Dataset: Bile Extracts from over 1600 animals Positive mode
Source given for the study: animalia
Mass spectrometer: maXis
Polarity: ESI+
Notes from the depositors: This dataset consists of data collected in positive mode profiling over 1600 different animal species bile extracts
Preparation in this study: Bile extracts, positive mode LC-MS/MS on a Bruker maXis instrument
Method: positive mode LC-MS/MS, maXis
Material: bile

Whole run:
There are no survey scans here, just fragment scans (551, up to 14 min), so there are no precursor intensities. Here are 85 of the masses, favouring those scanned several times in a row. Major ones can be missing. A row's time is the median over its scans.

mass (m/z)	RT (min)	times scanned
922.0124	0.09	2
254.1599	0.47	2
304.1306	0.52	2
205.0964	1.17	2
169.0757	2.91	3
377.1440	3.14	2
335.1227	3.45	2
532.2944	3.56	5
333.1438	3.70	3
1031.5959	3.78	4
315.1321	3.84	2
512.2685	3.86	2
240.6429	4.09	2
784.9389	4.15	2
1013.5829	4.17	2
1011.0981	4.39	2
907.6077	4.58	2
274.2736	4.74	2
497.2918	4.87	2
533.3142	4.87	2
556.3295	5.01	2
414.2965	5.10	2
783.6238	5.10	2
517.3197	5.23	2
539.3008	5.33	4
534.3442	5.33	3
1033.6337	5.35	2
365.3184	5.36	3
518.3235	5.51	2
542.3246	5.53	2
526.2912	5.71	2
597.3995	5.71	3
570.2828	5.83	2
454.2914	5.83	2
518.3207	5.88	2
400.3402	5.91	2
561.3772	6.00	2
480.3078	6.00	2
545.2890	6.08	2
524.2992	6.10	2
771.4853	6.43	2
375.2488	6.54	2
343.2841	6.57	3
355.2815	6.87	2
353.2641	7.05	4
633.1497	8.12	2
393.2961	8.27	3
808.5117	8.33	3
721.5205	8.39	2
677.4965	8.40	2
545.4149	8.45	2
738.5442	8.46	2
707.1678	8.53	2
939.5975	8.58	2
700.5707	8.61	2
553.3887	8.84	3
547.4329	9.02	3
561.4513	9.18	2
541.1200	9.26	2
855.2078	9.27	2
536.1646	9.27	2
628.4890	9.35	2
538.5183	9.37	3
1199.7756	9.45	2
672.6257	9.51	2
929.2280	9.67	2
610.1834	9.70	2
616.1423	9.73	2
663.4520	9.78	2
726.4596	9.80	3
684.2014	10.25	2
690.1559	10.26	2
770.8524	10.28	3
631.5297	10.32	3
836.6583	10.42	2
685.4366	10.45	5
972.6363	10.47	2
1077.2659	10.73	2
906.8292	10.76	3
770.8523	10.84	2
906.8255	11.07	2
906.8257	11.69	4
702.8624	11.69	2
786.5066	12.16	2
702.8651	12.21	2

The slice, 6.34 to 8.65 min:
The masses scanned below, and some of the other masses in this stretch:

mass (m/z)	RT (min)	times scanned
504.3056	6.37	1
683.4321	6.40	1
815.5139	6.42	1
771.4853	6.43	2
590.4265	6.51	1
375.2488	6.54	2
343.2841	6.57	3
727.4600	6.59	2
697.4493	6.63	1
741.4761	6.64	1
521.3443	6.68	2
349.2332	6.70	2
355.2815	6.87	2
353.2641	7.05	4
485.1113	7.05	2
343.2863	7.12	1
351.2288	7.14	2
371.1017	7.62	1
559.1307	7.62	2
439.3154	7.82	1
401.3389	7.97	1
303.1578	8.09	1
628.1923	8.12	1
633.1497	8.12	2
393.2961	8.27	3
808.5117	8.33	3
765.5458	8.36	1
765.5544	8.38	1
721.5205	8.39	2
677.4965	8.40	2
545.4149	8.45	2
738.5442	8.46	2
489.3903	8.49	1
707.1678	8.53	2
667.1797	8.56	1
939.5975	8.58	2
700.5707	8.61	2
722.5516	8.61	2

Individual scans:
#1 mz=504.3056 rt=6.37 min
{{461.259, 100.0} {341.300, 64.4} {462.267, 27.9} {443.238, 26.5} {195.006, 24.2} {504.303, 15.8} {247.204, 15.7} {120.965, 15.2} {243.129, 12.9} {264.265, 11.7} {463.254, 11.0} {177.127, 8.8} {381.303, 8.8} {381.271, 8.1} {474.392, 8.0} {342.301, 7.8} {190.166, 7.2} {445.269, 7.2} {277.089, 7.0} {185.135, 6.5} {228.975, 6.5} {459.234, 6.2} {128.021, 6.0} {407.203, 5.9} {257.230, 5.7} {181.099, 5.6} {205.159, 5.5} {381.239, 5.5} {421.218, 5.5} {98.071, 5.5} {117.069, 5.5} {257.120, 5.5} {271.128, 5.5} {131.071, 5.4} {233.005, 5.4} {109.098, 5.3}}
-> Probably LPE 18:0, C23H48NO7P, as [M+Na]+. (p = 0.84).
Assigned peaks: 504.303: C23H48NNaO7P+ (precursor); 461.259: C21H43NaO7P+ (loss of C2H5N); 381.239: C18H38O6P+; 342.301: C20H40NO3+; 264.265: C16H35NNa+; 205.159: C14H21O+; 177.127: C12H17O+; 117.069: C9H9+

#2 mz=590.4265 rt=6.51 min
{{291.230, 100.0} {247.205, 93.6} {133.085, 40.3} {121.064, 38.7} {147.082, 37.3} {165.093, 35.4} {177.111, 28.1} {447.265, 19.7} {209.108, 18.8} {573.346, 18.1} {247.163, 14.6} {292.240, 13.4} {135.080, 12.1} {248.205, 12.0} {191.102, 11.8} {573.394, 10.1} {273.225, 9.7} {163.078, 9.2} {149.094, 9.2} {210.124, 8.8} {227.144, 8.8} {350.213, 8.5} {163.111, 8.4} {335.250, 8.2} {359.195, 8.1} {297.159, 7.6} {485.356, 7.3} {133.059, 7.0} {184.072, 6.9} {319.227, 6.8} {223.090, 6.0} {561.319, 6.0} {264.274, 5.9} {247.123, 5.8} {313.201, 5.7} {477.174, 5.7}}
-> Tentatively CCCCCCCCCc1ccc(OCCOCCOCCOCCOCCOCCOCCOCCO)cc1 or a related isomer (C31H56O9, [M+NH4]+). (p = 0.52). Class: Benzene and substituted derivatives.
Candidates for C31H56O9 [M+NH4]+, with the chance of each: 0.19 CCCCCCC(C)(C)c1ccc(OCCOCCOCCOCCOCCOCCOCCOCCO)cc1; 0.19 CCCCCCCCCc1ccc(OCCOCCOCCOCCOCCOCCOCCOCCO)cc1; 0.62 none of these
Assigned peaks: 573.394: C31H57O9+ (loss of NH3); 319.227: C20H31O3+; 313.201: C17H29O5+; 291.230: C19H31O2+; 247.205: C17H27O+; 227.144: C16H19O+; 163.111: C11H15O+; 149.094: C10H13O+; 135.080: C9H11O+; 121.064: C8H9O+

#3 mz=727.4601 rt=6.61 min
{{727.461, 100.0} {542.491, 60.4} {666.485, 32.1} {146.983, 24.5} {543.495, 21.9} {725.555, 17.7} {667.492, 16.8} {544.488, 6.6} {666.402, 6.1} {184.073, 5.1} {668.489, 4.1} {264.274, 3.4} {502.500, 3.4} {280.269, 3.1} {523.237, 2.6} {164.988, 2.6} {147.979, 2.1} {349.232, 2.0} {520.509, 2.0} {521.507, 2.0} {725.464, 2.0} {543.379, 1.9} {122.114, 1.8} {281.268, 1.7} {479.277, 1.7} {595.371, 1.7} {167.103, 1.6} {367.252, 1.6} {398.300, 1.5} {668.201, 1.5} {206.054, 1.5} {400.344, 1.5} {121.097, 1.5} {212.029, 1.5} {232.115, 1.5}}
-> Ion formula probably C37H68NaO12+. This ion alone may not settle the call.

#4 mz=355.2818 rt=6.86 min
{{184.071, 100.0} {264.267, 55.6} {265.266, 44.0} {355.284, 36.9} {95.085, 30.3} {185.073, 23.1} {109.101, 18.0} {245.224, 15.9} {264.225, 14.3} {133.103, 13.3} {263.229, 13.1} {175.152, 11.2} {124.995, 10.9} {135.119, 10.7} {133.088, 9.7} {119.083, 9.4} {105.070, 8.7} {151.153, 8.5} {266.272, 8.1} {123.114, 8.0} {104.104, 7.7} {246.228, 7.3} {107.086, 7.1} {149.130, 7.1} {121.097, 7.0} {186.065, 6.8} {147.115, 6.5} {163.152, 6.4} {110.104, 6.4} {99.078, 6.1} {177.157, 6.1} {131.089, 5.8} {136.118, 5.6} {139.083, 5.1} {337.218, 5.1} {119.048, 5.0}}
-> By mass alone: 109.101 C8H13+, 107.086 C8H11+, 105.070 C8H9+. Formula: undetermined. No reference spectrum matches.

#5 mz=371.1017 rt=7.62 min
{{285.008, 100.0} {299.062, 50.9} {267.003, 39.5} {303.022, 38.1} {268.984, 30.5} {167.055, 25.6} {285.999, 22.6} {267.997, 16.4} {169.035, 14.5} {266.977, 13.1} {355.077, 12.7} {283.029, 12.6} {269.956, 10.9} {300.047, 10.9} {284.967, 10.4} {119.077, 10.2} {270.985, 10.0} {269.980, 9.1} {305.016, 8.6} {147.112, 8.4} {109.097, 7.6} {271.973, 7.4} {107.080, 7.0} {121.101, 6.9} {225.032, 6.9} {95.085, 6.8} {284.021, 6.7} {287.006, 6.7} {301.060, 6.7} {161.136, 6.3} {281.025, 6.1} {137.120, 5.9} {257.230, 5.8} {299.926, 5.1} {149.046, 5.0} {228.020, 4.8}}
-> Reads as siloxane background ion. This scan alone may not settle the call. (p = 0.93)

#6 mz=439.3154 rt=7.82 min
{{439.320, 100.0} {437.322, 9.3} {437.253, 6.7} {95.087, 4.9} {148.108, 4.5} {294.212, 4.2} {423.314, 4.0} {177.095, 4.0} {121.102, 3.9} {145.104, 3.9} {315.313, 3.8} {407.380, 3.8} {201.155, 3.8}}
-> Ion formula probably C27H44NaO3+. This ion alone may not settle the call.

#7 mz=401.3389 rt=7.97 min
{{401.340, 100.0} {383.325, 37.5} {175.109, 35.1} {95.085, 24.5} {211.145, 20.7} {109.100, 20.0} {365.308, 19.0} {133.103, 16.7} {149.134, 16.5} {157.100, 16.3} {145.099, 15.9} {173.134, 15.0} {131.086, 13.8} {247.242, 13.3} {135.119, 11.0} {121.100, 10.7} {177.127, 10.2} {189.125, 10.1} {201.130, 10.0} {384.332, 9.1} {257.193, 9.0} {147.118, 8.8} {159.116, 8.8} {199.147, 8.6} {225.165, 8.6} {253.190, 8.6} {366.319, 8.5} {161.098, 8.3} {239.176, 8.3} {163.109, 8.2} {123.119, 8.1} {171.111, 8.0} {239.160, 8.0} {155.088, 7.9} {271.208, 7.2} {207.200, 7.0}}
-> The ion is C27H45O2+.

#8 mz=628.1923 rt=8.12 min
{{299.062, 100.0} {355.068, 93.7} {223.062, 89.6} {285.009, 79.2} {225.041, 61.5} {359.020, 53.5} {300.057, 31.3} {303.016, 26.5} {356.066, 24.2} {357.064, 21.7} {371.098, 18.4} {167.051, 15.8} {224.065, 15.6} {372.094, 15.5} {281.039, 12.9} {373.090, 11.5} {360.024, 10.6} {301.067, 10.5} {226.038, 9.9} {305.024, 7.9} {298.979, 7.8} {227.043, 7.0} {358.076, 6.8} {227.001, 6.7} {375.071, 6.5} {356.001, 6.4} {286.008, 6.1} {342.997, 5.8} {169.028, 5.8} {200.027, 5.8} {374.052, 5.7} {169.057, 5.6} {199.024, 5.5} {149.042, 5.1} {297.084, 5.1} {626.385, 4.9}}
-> Reads as siloxane background ion. (p = 0.95)

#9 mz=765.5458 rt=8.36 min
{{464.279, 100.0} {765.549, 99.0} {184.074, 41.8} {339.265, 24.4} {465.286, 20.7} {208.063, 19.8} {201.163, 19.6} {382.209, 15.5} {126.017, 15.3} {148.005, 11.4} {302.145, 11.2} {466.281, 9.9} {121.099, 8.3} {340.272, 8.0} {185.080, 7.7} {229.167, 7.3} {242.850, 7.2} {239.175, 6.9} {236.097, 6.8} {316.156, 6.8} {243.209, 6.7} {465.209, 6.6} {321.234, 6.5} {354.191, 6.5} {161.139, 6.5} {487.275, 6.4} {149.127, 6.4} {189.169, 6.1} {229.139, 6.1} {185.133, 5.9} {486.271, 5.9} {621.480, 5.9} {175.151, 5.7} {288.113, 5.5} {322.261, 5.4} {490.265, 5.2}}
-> By mass alone: 161.139 C6H17N4O+, 149.127 C6H17N2O2+. Formula: undetermined. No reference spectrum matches.

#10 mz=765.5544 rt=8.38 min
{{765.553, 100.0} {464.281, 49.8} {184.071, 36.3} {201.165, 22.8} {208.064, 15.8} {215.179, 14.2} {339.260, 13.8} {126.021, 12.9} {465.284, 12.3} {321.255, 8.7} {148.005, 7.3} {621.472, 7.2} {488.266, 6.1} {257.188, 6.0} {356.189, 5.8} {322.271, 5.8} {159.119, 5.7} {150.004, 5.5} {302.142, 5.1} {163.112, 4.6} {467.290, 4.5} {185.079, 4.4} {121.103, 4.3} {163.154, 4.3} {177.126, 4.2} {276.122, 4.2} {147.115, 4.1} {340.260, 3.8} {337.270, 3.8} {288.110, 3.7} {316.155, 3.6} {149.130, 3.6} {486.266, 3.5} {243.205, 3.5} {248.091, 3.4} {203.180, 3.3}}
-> Ion C43H78N2O7P+, likely [M+H]+ of C43H77N2O7P; structure open. This scan alone may not settle the call. (p = 0.72).
Assigned peaks: 765.553: C43H78N2O7P+ (precursor); 322.271: C20H36NO2+; 316.155: C18H22NO4+; 257.188: C18H25O+; 248.091: C13H14NO4+; 243.205: C13H27N2O2+; 215.179: C16H23+; 203.180: C15H23+; 201.165: C15H21+; 185.079: C9H13O4+; 184.071: C5H15NO4P+; 177.126: C12H17O+; 163.112: C11H15O+; 147.115: C11H15+

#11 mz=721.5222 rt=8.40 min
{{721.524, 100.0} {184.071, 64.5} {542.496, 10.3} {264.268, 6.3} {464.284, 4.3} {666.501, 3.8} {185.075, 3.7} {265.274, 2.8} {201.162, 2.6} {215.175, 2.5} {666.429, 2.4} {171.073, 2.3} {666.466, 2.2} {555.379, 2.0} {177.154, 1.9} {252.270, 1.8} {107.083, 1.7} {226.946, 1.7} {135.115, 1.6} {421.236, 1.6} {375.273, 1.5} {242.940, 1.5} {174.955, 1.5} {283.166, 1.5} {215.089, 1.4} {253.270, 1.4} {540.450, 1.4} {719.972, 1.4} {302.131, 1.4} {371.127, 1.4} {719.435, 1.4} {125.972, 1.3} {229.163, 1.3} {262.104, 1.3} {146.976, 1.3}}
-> A weak lead: SM 36:6;O2, C41H73N2O6P, [M+H]+. This scan alone may not settle the call. (p = 0.69).
Assigned peaks: 721.524: C41H74N2O6P+ (precursor); 264.268: C18H34N+; 184.071: C5H15NO4P+

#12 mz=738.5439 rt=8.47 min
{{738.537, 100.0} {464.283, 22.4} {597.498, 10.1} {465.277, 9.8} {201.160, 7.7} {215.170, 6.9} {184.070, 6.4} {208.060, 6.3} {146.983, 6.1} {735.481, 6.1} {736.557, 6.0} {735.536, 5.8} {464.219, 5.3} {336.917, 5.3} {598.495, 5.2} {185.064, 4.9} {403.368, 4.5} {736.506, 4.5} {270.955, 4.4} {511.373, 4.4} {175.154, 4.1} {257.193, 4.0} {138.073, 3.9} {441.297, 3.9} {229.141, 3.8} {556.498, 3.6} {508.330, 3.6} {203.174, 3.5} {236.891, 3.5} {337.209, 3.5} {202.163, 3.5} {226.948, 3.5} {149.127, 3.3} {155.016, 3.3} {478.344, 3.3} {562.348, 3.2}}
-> Elutes with scan 11, and together they fit one molecule, C41H73N2O6P, as [M+H]+ there and [M+NH4]+ here. Without that clue: The ion is C42H77NO7P+. This scan alone may not settle the call.

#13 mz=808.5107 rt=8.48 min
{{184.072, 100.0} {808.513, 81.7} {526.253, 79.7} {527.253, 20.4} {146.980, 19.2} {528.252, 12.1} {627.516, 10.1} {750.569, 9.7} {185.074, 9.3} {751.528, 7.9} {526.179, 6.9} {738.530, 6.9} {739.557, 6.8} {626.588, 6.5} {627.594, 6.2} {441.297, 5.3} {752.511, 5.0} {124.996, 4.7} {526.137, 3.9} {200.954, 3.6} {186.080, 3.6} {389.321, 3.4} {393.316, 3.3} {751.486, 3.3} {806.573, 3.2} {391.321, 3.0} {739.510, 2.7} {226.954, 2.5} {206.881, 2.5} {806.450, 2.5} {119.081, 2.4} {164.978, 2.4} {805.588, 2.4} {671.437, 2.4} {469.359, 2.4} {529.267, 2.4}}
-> Ion C44H75NO10P+, likely [M+H]+ of C44H74NO10P; structure open. (p = 0.78). Class: Glycerophospholipids.
Assigned peaks: 808.513: C44H75NO10P+ (precursor); 627.516: C37H71O7+; 526.253: C26H41NO8P+; 526.179: C24H33NO10P+; 184.072: C5H15NO4P+

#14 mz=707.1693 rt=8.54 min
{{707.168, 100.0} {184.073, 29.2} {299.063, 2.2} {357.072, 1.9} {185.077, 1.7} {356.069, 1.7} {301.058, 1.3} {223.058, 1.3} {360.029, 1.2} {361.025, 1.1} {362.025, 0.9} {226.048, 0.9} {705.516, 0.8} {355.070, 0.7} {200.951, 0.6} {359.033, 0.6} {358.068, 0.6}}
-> Reads as siloxane background ion. This scan alone may not settle the call. (p = 0.93)

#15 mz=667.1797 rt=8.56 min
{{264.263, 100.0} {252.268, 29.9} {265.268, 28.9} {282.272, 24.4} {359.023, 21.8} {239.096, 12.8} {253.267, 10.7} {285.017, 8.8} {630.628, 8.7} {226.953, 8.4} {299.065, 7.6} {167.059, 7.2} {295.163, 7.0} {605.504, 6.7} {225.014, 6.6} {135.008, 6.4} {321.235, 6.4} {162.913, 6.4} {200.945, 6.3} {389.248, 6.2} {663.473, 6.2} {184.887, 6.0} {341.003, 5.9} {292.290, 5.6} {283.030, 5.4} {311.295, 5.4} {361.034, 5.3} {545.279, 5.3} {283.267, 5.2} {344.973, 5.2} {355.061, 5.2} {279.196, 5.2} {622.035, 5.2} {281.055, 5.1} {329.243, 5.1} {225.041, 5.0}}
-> Reads as siloxane background ion. This scan alone may not settle the call. (p = 0.93)

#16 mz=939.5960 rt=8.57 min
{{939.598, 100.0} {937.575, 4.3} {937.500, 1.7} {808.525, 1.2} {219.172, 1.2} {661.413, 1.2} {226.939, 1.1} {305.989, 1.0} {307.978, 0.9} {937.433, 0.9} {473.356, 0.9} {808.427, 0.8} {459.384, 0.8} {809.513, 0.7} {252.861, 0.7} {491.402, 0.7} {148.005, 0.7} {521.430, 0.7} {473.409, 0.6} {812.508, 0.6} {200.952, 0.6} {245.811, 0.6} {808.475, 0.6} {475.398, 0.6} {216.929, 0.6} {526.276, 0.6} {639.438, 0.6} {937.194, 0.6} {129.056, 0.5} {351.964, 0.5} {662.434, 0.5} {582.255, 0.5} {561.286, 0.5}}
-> Ion formula probably C51H88O13P+. This scan alone may not settle the call.

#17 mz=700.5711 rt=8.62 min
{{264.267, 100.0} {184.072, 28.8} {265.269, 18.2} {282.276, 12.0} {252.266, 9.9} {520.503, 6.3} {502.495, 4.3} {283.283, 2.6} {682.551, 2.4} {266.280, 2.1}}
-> Fragments are those of a hexosylceramide. Mass fits HexCer 18:1;O2/16:0, C40H77NO8, as [M+H]+.
Assigned peaks: 520.503: C34H66NO2+; 502.495: C34H64NO+; 282.276: C18H36NO+; 264.267: C18H34N+; 252.266: C17H34N+

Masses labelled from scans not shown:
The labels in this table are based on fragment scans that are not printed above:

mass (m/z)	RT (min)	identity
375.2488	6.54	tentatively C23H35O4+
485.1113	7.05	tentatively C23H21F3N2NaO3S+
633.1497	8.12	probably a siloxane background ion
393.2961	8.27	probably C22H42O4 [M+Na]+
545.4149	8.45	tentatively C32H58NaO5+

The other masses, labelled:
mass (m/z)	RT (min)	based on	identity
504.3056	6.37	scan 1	likely LPE 18:0, C23H48NO7P [M+Na]+
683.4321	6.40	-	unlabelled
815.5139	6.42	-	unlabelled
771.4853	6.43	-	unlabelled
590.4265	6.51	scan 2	tentatively CCCCCCCCCc1ccc(OCCOCCOCCOCCOCCOCCOCCOCCO)cc1 or an isomer, C31H56O9 [M+NH4]+, usually a lab contaminant
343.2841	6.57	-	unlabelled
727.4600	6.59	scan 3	tentatively C37H68NaO12+
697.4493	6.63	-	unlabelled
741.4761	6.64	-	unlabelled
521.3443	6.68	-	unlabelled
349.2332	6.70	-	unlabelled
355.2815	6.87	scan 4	unlabelled
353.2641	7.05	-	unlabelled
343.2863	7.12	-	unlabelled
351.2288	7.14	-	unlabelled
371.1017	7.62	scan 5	probably a siloxane background ion
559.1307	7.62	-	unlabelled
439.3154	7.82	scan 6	tentatively C27H44NaO3+
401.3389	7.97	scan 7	probably C27H45O2+
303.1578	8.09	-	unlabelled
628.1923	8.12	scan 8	probably a siloxane background ion
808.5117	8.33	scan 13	probably C44H74NO10P [M+H]+
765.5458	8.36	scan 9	unlabelled
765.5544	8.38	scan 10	probably C43H77N2O7P [M+H]+
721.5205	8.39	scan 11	tentatively SM 36:6;O2, C41H73N2O6P [M+H]+
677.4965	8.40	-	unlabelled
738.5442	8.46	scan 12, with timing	probably C42H77NO7P+, though it may just be [M+NH4]+ of the molecule that gives 721.5205 (tentatively SM 36:6;O2)
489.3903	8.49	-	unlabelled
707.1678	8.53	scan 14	probably a siloxane background ion
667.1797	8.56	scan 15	probably a siloxane background ion
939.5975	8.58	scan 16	tentatively C51H88O13P+
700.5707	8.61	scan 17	HexCer 18:1;O2/16:0, C40H77NO8 [M+H]+
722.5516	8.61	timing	probably [M+Na]+ of the molecule that gives 700.5707 (HexCer 18:1;O2/16:0)

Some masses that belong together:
- At 8.61 min, 2 masses probably come from one molecule, HexCer 18:1;O2/16:0 (C40H77NO8): 700.5707 [M+H]+ and 722.5516 [M+Na]+.